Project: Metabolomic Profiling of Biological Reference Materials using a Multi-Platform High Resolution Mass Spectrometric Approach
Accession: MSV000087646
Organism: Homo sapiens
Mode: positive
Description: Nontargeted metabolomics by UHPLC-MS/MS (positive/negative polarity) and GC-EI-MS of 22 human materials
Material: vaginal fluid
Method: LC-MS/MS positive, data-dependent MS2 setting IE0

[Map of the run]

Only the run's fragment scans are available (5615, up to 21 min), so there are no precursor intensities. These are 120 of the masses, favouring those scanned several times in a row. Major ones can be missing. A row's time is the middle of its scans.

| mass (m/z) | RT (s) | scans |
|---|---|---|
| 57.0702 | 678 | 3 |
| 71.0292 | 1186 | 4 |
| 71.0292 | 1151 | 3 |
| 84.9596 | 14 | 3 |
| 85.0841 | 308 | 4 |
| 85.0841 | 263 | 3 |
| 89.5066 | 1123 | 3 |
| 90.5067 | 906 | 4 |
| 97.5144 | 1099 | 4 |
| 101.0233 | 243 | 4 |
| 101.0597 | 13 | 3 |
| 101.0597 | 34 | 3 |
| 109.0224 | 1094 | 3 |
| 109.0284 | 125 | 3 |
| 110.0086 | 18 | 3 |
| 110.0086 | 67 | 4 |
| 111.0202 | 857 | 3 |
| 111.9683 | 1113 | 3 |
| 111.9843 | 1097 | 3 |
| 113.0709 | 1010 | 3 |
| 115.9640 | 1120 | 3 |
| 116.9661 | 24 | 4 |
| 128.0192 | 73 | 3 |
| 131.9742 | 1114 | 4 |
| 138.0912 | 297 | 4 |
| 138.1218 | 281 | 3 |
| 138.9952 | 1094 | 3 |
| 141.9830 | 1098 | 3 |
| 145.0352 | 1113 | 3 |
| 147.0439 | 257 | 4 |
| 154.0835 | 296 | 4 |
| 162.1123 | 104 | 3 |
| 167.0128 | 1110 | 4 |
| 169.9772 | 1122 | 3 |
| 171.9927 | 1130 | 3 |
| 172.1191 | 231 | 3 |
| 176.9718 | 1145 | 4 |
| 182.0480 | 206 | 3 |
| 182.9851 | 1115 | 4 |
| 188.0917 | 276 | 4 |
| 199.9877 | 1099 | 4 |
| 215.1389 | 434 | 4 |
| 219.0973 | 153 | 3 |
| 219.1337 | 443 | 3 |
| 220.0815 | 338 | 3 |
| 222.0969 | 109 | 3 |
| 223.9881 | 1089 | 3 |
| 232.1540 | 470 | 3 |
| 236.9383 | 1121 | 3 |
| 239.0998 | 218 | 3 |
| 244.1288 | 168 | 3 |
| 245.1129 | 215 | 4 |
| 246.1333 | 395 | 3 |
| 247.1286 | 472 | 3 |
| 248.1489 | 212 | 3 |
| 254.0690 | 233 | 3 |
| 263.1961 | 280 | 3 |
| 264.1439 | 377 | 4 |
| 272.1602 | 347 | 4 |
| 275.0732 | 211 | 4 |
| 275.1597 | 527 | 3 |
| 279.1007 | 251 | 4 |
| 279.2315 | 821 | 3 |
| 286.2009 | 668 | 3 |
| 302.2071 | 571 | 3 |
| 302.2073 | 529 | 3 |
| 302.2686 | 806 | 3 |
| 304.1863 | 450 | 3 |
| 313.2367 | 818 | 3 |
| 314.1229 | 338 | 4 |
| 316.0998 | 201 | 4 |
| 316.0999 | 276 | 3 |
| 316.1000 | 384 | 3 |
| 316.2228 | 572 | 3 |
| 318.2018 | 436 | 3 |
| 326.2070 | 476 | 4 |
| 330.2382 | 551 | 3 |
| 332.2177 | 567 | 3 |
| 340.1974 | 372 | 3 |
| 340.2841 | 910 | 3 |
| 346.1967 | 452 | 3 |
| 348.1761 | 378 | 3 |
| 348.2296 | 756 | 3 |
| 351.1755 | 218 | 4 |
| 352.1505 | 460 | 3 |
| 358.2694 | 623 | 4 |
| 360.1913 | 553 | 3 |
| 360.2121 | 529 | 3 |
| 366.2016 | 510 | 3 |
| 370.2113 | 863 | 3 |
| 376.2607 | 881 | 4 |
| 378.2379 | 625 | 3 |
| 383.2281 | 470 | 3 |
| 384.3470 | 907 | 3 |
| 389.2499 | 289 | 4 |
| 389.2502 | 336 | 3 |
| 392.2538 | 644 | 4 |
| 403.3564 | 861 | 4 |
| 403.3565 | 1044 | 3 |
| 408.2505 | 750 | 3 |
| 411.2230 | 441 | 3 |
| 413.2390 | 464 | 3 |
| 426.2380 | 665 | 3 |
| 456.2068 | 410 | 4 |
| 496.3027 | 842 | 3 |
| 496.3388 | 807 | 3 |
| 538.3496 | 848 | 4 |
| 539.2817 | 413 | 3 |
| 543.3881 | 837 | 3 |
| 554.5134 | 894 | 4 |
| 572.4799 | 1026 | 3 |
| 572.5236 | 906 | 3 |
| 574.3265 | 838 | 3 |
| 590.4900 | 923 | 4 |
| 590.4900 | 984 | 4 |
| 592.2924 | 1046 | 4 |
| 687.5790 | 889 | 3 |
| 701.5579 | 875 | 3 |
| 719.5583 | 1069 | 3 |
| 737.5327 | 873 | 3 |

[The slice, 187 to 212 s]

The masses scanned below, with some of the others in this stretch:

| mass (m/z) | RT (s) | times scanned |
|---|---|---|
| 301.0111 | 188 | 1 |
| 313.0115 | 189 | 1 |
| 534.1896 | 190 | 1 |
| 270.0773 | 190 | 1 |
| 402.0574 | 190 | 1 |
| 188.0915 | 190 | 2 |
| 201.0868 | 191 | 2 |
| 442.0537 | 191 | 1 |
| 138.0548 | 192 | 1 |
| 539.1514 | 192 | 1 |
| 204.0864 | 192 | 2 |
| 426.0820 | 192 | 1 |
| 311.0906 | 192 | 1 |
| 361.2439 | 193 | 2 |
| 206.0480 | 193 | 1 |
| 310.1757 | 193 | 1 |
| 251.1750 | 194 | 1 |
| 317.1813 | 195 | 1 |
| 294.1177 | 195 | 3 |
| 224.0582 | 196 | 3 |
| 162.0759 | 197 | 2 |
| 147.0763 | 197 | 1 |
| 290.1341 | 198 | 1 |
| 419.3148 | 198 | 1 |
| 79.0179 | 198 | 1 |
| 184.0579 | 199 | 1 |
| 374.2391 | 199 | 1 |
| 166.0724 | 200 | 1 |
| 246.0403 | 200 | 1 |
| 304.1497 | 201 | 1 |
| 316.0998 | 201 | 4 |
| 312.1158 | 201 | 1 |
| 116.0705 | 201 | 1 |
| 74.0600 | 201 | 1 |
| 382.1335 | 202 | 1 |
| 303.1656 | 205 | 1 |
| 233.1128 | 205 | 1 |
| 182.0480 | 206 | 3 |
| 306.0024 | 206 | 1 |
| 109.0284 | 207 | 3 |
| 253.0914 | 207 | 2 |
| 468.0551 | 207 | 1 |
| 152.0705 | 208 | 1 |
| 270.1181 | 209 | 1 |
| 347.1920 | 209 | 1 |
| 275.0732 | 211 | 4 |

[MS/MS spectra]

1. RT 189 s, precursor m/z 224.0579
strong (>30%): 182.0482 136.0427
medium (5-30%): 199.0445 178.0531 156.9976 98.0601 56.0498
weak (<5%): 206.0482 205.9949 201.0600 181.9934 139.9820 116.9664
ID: [M+H]+ of C7H13NO5S, probably N-acetyl-methionine sulfone, CC(=O)NC(CCS(C)(=O)=O)C(=O)O. Estimated probability 0.70. Likely class: Carboxylic acids and derivatives.
Candidates for C7H13NO5S [M+H]+, with the chance of each: 70% N-acetyl-methionine sulfone, CC(=O)NC(CCS(C)(=O)=O)C(=O)O | 30% something else
Fragment ions: m/z 56.0498 C3H6N+ | m/z 98.0601 C5H8NO+ | m/z 136.0427 C4H10NO2S+ | m/z 178.0531 C6H12NO3S+ | m/z 182.0482 C5H12NO4S+ | m/z 206.0482 C7H12NO4S+

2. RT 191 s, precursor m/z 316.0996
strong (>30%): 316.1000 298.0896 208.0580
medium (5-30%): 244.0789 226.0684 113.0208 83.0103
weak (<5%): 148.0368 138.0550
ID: [M+Na]+ of C11H19NO8. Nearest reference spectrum N-Acetylmuramic Acid, CC(=O)NC1C(O)OC(CO)C(O)C1OC(C)C(=O)O; the fit is partial, so an isomer is as likely.
Fragment ions: m/z 83.0103 C2H4NaO2+ | m/z 113.0208 C3H6NaO3+ | m/z 138.0550 C7H8NO2+ | m/z 148.0368 C6H7NNaO2+ | m/z 208.0580 C8H11NNaO4+ | m/z 226.0684 C8H13NNaO5+ | m/z 244.0789 C8H15NNaO6+ | m/z 298.0896 C11H17NNaO7+ | m/z 316.1000 C11H19NNaO8+ (precursor)

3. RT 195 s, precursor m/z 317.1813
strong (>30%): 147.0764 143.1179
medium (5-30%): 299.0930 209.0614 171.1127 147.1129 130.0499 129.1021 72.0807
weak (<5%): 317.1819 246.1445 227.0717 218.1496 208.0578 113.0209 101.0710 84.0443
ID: Likely formula C13H24N4O5 ([M+H]+, ion C13H25N4O5+). Estimated probability 0.95.
Candidates for C13H24N4O5 [M+H]+, with the chance of each: 8% Gly-Leu-Gln, CC(C)CC(NC(=O)CN)C(=O)NC(CCC(N)=O)C(=O)O | 8% Gly-Ile-Gln, CCC(C)C(NC(=O)CN)C(=O)NC(CCC(N)=O)C(=O)O | 84% something else
Fragment ions: m/z 72.0807 C4H10N+ | m/z 101.0710 C4H9N2O+ | m/z 129.1021 C6H13N2O+ | m/z 130.0499 C5H8NO3+ | m/z 143.1179 C7H15N2O+ | m/z 147.0764 C5H11N2O3+ | m/z 147.1129 C6H15N2O2+ | m/z 171.1127 C8H15N2O2+ | m/z 246.1445 C10H20N3O4+ | m/z 317.1819 C13H25N4O5+ (precursor)

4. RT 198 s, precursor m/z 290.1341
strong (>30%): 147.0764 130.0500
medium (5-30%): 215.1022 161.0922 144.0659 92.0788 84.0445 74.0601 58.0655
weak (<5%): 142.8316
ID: Likely formula C11H19N3O6 ([M+H]+, ion C11H20N3O6+). Estimated probability 0.92.
Fragment ions: m/z 58.0655 C3H8N+ | m/z 74.0601 C3H8NO+ | m/z 84.0445 C4H6NO+ | m/z 130.0500 C5H8NO3+ | m/z 144.0659 C6H10NO3+ | m/z 147.0764 C5H11N2O3+ | m/z 161.0922 C6H13N2O3+ | m/z 215.1022 C9H15N2O4+

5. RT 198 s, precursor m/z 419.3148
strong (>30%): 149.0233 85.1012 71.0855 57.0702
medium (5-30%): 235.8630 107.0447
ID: Likely formula C26H42O4 ([M+H]+, ion C26H43O4+). Estimated probability 0.97.
Fragment ions: m/z 57.0702 C4H9+ | m/z 71.0855 C5H11+ | m/z 85.1012 C6H13+ | m/z 149.0233 C8H5O3+

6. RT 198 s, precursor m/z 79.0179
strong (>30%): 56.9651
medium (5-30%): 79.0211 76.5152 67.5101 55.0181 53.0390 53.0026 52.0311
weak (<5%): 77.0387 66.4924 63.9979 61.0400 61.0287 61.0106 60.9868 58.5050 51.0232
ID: Ion formula probably C5H3O+. Another ion of the same compound would help confirm this. Some main peaks are unassigned, so the spectrum may be mixed.

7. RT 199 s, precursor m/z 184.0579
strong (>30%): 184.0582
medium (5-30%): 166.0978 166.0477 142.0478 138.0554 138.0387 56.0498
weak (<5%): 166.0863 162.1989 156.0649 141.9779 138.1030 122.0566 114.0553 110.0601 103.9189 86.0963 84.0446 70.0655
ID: Likely formula C6H11NO4 ([M+Na]+, ion C6H11NNaO4+). Estimated probability 0.70. Likely class: Carboxylic acids and derivatives.
Candidates for C6H11NO4 [M+Na]+, with the chance of each: 23% Aminoadipate, NC(CCCC(=O)O)C(=O)O | 11% Glutamic acid gamma methyl ester, COC(=O)CCC(N)C(=O)O | 9% CC(CC(N)C(=O)O)C(=O)O | 57% something else
Fragment ions: m/z 56.0498 C3H6N+ | m/z 70.0655 C4H8N+ | m/z 84.0446 C4H6NO+ | m/z 110.0601 C6H8NO+ | m/z 114.0553 C5H8NO2+ | m/z 122.0566 C5H9NNaO+ | m/z 142.0478 C4H9NNaO3+ | m/z 166.0477 C6H9NNaO3+ | m/z 184.0582 C6H11NNaO4+ (precursor)

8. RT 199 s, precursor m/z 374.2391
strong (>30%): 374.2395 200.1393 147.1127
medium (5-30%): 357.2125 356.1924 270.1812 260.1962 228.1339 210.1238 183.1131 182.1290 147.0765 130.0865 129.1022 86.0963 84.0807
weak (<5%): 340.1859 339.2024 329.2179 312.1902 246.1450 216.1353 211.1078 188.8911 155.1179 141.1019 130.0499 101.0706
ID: Likely formula C16H31N5O5 ([M+H]+, ion C16H32N5O5+). Estimated probability 1.00. Likely class: Polypeptides.
Candidates for C16H31N5O5 [M+H]+, with the chance of each: 6% asparagylleucyllysine, CC(C)CC(NC(=O)C(N)CC(N)=O)C(=O)NC(CCCCN)C(=O)O | 4% asparagylisoleucyllysine, CCC(C)C(NC(=O)C(N)CC(N)=O)C(=O)NC(CCCCN)C(=O)O | 90% something else
Fragment ions: m/z 84.0807 C5H10N+ | m/z 86.0963 C5H12N+ | m/z 129.1022 C6H13N2O+ | m/z 130.0499 C5H8NO3+ | m/z 130.0865 C6H12NO2+ | m/z 141.1019 C7H13N2O+ | m/z 147.0765 C5H11N2O3+ | m/z 147.1127 C6H15N2O2+ | m/z 155.1179 C8H15N2O+ | m/z 182.1290 C9H16N3O+ | m/z 183.1131 C9H15N2O2+ | m/z 200.1393 C9H18N3O2+ | m/z 210.1238 C10H16N3O2+ | m/z 211.1078 C10H15N2O3+ | m/z 228.1339 C10H18N3O3+ | m/z 260.1962 C12H26N3O3+ | m/z 270.1812 C13H24N3O3+ | m/z 339.2024 C16H27N4O4+ | m/z 357.2125 C16H29N4O5+ | m/z 374.2395 C16H32N5O5+ (precursor)

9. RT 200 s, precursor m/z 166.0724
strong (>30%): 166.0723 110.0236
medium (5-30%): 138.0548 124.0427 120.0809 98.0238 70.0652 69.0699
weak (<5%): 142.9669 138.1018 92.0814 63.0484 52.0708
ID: Ion formula C6H8N5O+; adduct and structure open. A better scan would help confirm this.

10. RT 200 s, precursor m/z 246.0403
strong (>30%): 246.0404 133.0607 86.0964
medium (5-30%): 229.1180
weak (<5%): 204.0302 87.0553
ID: Appears at about the same time as scan 1, and together they fit one molecule, C7H13NO5S, as [M+H]+ there and [M+Na]+ here. [M+Na]+ of C7H13NO5S; best candidate, uncertain: N-acetyl-methionine sulfone, CC(=O)NC(CCS(C)(=O)=O)C(=O)O. Another ion of the same compound would help confirm this. Estimated probability 0.65.
Fragment ions: m/z 86.0964 C5H12N+ | m/z 246.0404 C7H13NNaO5S+ (precursor)

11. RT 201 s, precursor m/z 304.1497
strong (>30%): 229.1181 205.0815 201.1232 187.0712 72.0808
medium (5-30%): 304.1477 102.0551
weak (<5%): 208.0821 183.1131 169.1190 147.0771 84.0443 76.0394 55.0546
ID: [M+H]+ of C12H21N3O6; a weak lead is Val-Glu-Gly, CC(C)C(N)C(=O)NC(CCC(=O)O)C(=O)NCC(=O)O or something close to it. Estimated probability 0.68.
Fragment ions: m/z 72.0808 C4H10N+ | m/z 76.0394 C2H6NO2+ | m/z 84.0443 C4H6NO+ | m/z 102.0551 C4H8NO2+ | m/z 187.0712 C7H11N2O4+ | m/z 201.1232 C9H17N2O3+ | m/z 205.0815 C7H13N2O5+ | m/z 229.1181 C10H17N2O4+ | m/z 304.1477 C12H22N3O6+ (precursor)

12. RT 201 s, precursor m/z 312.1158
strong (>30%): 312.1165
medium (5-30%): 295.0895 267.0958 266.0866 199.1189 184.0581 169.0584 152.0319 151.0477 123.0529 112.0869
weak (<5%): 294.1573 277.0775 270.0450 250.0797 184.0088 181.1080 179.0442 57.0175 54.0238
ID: Appears at about the same time as scan 4, and the two masses fit one molecule, C11H19N3O6, as [M+H]+ there and [M+Na]+ here. That would make the ion C11H19N3NaO6+.
Fragment ions: m/z 112.0869 C5H10N3+ | m/z 123.0529 C4H8N2NaO+ | m/z 151.0477 C5H8N2NaO2+ | m/z 152.0319 C5H7NNaO3+ | m/z 169.0584 C5H10N2NaO3+ | m/z 179.0442 C8H7N2O3+ | m/z 184.0581 C6H11NNaO4+ | m/z 250.0797 C9H13N3NaO4+ | m/z 266.0866 C10H15N2NaO5+• | m/z 267.0958 C10H16N2NaO5+ | m/z 295.0895 C11H16N2NaO6+ | m/z 312.1165 C11H19N3NaO6+ (precursor)

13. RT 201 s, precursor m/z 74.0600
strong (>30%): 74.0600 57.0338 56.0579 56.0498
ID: Likely formula C3H7NO ([M+H]+, ion C3H8NO+). Estimated probability 0.98.
Candidates for C3H7NO [M+H]+, with the chance of each: 7% Propanamide, CCC(N)=O | 7% Aminoacetone, CC(=O)CN | 7% 2-aminoprop-2-en-1-ol, C=C(N)CO | 7% 3-Aminopropanal, NCCC=O | 5% N-Methylacetamide, CNC(C)=O | 67% something else
Fragment ions: m/z 56.0498 C3H6N+ | m/z 57.0338 C3H5O+ | m/z 74.0600 C3H8NO+ (precursor)

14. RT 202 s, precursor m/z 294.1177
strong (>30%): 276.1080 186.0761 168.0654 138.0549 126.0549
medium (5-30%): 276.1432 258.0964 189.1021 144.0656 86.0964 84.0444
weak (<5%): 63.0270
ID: N-Acetylmuramic Acid, C11H19NO8, [M+H]+, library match (level 2). SMILES CC(=O)NC1C(O)OC(CO)C(O)C1OC(C)C(=O)O.
Fragment ions: m/z 84.0444 C4H6NO+ | m/z 126.0549 C6H8NO2+ | m/z 138.0549 C7H8NO2+ | m/z 144.0656 C6H10NO3+ | m/z 168.0654 C8H10NO3+ | m/z 186.0761 C8H12NO4+ | m/z 276.1080 C11H18NO7+

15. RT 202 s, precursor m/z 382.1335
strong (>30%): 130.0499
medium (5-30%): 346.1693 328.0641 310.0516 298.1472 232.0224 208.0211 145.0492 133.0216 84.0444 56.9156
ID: Small ions: 130.0499 C5H8NO3+, 84.0444 C4H6NO+. No confident formula. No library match.

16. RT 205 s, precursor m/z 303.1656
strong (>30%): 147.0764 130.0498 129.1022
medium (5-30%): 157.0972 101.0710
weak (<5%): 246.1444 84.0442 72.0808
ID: [M+H]+ of C12H22N4O5; a weak lead is Gly-Val-Gln, CC(C)C(NC(=O)CN)C(=O)NC(CCC(N)=O)C(=O)O or something close to it. Estimated probability 0.51.
Candidates for C12H22N4O5 [M+H]+, with the chance of each: 41% Gly-Val-Gln, CC(C)C(NC(=O)CN)C(=O)NC(CCC(N)=O)C(=O)O | 59% something else
Fragment ions: m/z 72.0808 C4H10N+ | m/z 84.0442 C4H6NO+ | m/z 101.0710 C4H9N2O+ | m/z 129.1022 C6H13N2O+ | m/z 130.0498 C5H8NO3+ | m/z 147.0764 C5H11N2O3+ | m/z 157.0972 C7H13N2O2+

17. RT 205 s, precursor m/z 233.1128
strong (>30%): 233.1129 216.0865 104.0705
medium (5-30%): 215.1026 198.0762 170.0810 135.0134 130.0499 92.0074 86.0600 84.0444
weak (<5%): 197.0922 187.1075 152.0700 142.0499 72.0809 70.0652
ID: [M+H]+ of C9H16N2O5; best candidate, uncertain: CC(CNC(=O)CCC(N)C(=O)O)C(=O)O. Estimated probability 0.54.
Candidates for C9H16N2O5 [M+H]+, with the chance of each: 54% CC(CNC(=O)CCC(N)C(=O)O)C(=O)O | 14% gamma-Glutamyl-GABA, NC(CCC(=O)NCCCC(=O)O)C(=O)O | 32% something else
Fragment ions: m/z 72.0809 C4H10N+ | m/z 84.0444 C4H6NO+ | m/z 86.0600 C4H8NO+ | m/z 104.0705 C4H10NO2+ | m/z 130.0499 C5H8NO3+ | m/z 170.0810 C8H12NO3+ | m/z 197.0922 C9H13N2O3+ | m/z 198.0762 C9H12NO4+ | m/z 215.1026 C9H15N2O4+ | m/z 216.0865 C9H14NO5+ | m/z 233.1129 C9H17N2O5+ (precursor)

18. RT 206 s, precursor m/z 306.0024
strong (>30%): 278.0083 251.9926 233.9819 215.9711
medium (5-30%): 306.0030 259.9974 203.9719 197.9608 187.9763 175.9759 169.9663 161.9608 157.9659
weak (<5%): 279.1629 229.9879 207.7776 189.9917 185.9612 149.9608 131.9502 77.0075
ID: Probably not a sample metabolite as such: iron adduct ion, FeC9H14O8+. Estimated probability 0.76.

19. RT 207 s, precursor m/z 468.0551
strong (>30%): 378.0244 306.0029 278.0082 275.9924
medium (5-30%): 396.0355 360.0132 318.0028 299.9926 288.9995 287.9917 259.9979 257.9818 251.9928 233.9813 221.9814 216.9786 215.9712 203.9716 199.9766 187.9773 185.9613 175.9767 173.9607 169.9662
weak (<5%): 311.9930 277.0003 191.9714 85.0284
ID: Precursor loses C6H10O5 to 306.0029, C6H12O6 to 287.9917. Tentative formulas, best first: C14H18N3O13S+, score 0.26. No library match.

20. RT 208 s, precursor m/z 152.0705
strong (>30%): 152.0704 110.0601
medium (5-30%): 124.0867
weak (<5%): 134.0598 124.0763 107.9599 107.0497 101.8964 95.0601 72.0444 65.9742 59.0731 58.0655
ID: [M+H]+ of C8H9NO2, probably Acetaminophen, CC(=O)Nc1ccc(O)cc1. Estimated probability 0.70.
Candidates for C8H9NO2 [M+H]+, with the chance of each: 70% Acetaminophen, CC(=O)Nc1ccc(O)cc1 | 30% something else
Fragment ions: m/z 72.0444 C3H6NO+ | m/z 107.0497 C7H7O+ | m/z 110.0601 C6H8NO+ | m/z 124.0763 C7H10NO+ | m/z 134.0598 C8H8NO+ | m/z 152.0704 C8H10NO2+ (precursor)

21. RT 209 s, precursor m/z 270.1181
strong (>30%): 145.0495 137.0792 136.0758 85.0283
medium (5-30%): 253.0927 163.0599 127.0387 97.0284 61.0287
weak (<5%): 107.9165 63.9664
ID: Ion formula C9H20NO8+; adduct and structure open. Another ion of the same compound would help confirm this. Estimated probability 0.98.
Fragment ions: m/z 61.0287 C2H5O2+ | m/z 85.0283 C4H5O2+ | m/z 97.0284 C5H5O2+ | m/z 127.0387 C6H7O3+ | m/z 145.0495 C6H9O4+ | m/z 163.0599 C6H11O5+ | m/z 253.0927 C9H17O8+

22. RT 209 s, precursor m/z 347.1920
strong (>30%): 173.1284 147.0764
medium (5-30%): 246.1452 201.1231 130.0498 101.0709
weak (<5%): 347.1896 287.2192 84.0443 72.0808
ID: [M+H]+ of C14H26N4O6; a weak lead is Thr-Val-Gln, CC(C)C(NC(=O)C(N)C(C)O)C(=O)NC(CCC(N)=O)C(=O)O or something close to it. Estimated probability 0.51.
Candidates for C14H26N4O6 [M+H]+, with the chance of each: 13% Thr-Val-Gln, CC(C)C(NC(=O)C(N)C(C)O)C(=O)NC(CCC(N)=O)C(=O)O | 87% something else
Fragment ions: m/z 101.0709 C4H9N2O+ | m/z 130.0498 C5H8NO3+ | m/z 147.0764 C5H11N2O3+ | m/z 173.1284 C8H17N2O2+ | m/z 201.1231 C9H17N2O3+ | m/z 246.1452 C10H20N3O4+ | m/z 347.1896 C14H27N4O6+ (precursor)

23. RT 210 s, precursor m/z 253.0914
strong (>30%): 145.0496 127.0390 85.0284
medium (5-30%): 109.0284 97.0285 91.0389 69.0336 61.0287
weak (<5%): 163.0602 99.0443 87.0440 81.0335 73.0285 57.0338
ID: Likely formula C9H16O8 ([M+H]+, ion C9H17O8+). Estimated probability 0.74.
Fragment ions: m/z 61.0287 C2H5O2+ | m/z 69.0336 C4H5O+ | m/z 85.0284 C4H5O2+ | m/z 91.0389 C3H7O3+ | m/z 97.0285 C5H5O2+ | m/z 109.0284 C6H5O2+ | m/z 127.0390 C6H7O3+ | m/z 145.0496 C6H9O4+

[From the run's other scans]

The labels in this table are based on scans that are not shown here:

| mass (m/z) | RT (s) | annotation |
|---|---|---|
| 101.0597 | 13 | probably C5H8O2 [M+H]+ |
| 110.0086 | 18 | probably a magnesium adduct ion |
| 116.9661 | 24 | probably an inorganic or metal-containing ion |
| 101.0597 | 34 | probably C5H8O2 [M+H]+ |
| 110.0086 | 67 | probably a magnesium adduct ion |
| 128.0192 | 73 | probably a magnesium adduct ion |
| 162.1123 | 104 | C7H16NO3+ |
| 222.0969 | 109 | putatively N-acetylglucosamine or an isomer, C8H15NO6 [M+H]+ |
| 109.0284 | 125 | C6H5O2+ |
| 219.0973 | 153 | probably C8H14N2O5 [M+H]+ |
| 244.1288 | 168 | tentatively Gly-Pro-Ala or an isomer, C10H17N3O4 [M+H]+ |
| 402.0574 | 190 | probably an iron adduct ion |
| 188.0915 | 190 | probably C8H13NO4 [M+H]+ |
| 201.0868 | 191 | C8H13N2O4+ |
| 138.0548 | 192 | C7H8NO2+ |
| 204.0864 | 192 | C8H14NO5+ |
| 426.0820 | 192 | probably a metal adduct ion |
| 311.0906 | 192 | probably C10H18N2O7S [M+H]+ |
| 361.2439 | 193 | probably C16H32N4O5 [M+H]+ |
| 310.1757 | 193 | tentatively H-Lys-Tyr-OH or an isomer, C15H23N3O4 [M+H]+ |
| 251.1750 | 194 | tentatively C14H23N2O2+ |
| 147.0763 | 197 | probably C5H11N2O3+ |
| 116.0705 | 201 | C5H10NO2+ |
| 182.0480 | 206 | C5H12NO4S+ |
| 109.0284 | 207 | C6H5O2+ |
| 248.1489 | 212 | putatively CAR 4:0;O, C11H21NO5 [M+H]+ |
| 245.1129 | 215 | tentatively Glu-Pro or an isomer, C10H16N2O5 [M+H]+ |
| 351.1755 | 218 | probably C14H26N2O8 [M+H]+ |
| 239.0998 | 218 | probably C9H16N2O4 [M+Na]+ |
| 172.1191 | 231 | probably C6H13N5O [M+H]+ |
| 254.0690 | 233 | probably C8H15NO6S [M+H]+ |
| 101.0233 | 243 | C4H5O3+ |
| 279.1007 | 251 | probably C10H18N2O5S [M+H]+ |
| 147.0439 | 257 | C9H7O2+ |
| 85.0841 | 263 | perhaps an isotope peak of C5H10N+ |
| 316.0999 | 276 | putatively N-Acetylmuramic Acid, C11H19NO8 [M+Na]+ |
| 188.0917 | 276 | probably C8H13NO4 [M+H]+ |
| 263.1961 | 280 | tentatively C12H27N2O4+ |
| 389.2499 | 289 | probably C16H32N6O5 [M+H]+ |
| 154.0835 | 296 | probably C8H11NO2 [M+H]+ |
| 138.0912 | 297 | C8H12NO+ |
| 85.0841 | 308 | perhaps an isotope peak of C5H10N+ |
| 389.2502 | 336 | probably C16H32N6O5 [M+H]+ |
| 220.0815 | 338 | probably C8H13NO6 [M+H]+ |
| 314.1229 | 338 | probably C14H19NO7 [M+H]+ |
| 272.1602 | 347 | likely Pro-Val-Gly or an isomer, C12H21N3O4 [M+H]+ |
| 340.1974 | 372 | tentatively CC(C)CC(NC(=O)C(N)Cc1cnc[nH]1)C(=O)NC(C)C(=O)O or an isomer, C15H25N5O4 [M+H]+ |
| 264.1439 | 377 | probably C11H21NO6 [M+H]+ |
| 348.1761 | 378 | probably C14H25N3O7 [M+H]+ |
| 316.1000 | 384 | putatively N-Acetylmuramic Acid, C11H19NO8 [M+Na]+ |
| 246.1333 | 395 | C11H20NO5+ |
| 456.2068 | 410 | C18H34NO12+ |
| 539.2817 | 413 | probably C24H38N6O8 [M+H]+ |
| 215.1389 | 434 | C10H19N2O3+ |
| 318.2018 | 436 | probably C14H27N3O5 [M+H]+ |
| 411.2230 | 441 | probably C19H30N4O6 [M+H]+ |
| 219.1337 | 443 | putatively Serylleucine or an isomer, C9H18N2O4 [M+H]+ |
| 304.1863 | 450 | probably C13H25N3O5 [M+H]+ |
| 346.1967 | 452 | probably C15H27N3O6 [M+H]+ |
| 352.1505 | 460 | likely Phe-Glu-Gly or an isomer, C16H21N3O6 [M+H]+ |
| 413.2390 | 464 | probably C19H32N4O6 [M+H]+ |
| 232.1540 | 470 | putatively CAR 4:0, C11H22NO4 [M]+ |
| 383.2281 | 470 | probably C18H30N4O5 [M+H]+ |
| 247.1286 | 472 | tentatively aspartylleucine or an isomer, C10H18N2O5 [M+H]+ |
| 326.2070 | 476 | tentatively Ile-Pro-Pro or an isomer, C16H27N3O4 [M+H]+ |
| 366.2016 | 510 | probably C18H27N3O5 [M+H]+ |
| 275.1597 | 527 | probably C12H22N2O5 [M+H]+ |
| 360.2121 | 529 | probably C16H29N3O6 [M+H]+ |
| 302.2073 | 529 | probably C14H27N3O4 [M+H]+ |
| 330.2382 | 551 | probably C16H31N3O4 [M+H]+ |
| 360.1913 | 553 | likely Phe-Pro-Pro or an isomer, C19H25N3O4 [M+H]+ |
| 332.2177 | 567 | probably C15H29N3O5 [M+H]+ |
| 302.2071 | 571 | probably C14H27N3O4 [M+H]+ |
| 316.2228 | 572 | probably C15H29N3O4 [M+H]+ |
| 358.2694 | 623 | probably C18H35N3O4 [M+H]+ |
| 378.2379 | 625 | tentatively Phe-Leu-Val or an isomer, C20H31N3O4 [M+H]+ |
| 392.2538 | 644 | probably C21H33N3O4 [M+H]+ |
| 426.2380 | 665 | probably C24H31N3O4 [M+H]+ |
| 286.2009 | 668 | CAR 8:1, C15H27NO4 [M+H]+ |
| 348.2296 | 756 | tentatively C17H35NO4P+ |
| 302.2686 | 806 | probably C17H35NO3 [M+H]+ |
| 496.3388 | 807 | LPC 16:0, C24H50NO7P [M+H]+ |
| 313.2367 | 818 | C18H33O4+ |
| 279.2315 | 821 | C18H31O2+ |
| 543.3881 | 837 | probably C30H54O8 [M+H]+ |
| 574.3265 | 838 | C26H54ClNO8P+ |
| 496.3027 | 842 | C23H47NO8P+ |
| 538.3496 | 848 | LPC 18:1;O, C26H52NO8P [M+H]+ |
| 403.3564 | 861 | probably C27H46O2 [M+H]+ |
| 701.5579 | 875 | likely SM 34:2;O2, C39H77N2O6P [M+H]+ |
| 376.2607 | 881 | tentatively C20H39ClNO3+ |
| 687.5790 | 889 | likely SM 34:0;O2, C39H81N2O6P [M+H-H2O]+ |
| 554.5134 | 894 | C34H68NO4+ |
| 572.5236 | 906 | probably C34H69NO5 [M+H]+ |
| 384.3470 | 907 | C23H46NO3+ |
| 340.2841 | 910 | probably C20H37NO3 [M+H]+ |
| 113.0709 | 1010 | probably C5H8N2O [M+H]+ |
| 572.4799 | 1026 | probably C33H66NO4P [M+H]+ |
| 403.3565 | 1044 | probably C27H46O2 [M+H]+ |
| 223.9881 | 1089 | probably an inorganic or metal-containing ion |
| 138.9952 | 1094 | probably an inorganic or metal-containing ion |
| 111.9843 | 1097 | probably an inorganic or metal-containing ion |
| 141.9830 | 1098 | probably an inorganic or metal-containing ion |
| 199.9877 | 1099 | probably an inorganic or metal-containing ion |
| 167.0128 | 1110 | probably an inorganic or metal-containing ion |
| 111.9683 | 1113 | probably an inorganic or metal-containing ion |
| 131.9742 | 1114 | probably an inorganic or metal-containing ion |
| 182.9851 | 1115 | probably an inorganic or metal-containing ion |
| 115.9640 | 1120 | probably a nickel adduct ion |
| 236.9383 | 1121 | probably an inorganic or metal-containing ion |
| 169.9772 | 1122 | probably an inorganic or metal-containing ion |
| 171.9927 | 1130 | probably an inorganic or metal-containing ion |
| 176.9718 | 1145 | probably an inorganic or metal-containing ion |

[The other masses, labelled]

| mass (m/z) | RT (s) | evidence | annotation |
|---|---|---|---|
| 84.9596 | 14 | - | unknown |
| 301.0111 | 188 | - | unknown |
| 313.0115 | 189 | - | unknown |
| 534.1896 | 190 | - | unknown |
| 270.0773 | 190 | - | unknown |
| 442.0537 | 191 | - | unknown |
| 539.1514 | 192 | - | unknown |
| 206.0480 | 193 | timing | probably [M+H-H2O]+ of the molecule that gives 224.0582 (likely N-acetyl-methionine sulfone) |
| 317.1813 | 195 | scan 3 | probably C13H24N4O5 [M+H]+ |
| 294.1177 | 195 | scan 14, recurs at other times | putatively N-Acetylmuramic Acid, C11H19NO8 [M+H]+ (perhaps background, or a peak's tail) |
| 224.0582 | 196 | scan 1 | likely N-acetyl-methionine sulfone, C7H13NO5S [M+H]+ |
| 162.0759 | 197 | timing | probably [M+H]+ of the molecule that gives 184.0579 (C6H11NO4) |
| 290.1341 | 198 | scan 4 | probably C11H19N3O6 [M+H]+ |
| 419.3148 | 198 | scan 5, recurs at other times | probably C26H42O4 [M+H]+ (perhaps background, or a peak's tail) |
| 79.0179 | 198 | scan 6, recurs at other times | tentatively C5H3O+ (the spectrum may be mixed) (perhaps background, or a peak's tail) |
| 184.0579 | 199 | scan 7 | probably C6H11NO4 [M+Na]+ |
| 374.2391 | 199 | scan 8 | probably C16H31N5O5 [M+H]+ |
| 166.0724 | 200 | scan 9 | probably C6H8N5O+ |
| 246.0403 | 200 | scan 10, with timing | probably [M+Na]+ of the molecule that gives 224.0582 (likely N-acetyl-methionine sulfone) |
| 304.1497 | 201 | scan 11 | tentatively Val-Glu-Gly or an isomer, C12H21N3O6 [M+H]+ |
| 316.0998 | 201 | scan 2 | tentatively N-Acetylmuramic Acid or an isomer, C11H19NO8 [M+Na]+ |
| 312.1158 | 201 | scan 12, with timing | probably [M+Na]+ of the molecule that gives 290.1341 (C11H19N3O6) |
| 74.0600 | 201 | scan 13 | probably C3H7NO [M+H]+ |
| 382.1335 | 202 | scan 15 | unknown |
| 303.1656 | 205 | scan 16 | tentatively Gly-Val-Gln or an isomer, C12H22N4O5 [M+H]+ |
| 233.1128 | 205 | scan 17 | tentatively CC(CNC(=O)CCC(N)C(=O)O)C(=O)O, C9H16N2O5 [M+H]+ |
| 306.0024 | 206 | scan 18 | probably an iron adduct ion |
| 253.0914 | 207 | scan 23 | probably C9H16O8 [M+H]+ |
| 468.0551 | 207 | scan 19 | unknown |
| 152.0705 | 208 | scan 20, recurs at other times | likely Acetaminophen, C8H9NO2 [M+H]+ (perhaps background, or a peak's tail) |
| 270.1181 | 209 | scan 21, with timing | probably [M+NH4]+ of the molecule that gives 253.0914 (C9H16O8) |
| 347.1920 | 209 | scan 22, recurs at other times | tentatively Thr-Val-Gln or an isomer, C14H26N4O6 [M+H]+ (perhaps background, or a peak's tail) |
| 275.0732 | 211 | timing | probably [M+Na]+ of the molecule that gives 253.0914 (C9H16O8) |
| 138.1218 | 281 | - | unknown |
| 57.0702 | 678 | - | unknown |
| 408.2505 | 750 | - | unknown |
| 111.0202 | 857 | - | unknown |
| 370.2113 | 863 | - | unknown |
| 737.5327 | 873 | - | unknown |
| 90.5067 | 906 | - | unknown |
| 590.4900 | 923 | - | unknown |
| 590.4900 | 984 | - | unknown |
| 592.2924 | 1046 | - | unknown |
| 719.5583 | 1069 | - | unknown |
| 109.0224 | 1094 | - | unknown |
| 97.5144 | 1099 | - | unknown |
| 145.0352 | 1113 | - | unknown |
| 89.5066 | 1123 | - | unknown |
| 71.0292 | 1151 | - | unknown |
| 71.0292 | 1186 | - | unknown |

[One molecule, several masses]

- At 196 s, 3 masses probably come from one molecule, likely N-acetyl-methionine sulfone (C7H13NO5S): 224.0582 [M+H]+, 246.0403 [M+Na]+ and 206.0480 [M+H-H2O]+.
- At 198 s, 2 masses probably come from one molecule, C11H19N3O6: 290.1341 [M+H]+ and 312.1158 [M+Na]+.
- At 199 s, 2 masses probably come from one molecule, C6H11NO4: 184.0579 [M+Na]+ and 162.0759 [M+H]+.
- At 207 s, 3 masses probably come from one molecule, C9H16O8: 253.0914 [M+H]+, 275.0732 [M+Na]+ and 270.1181 [M+NH4]+.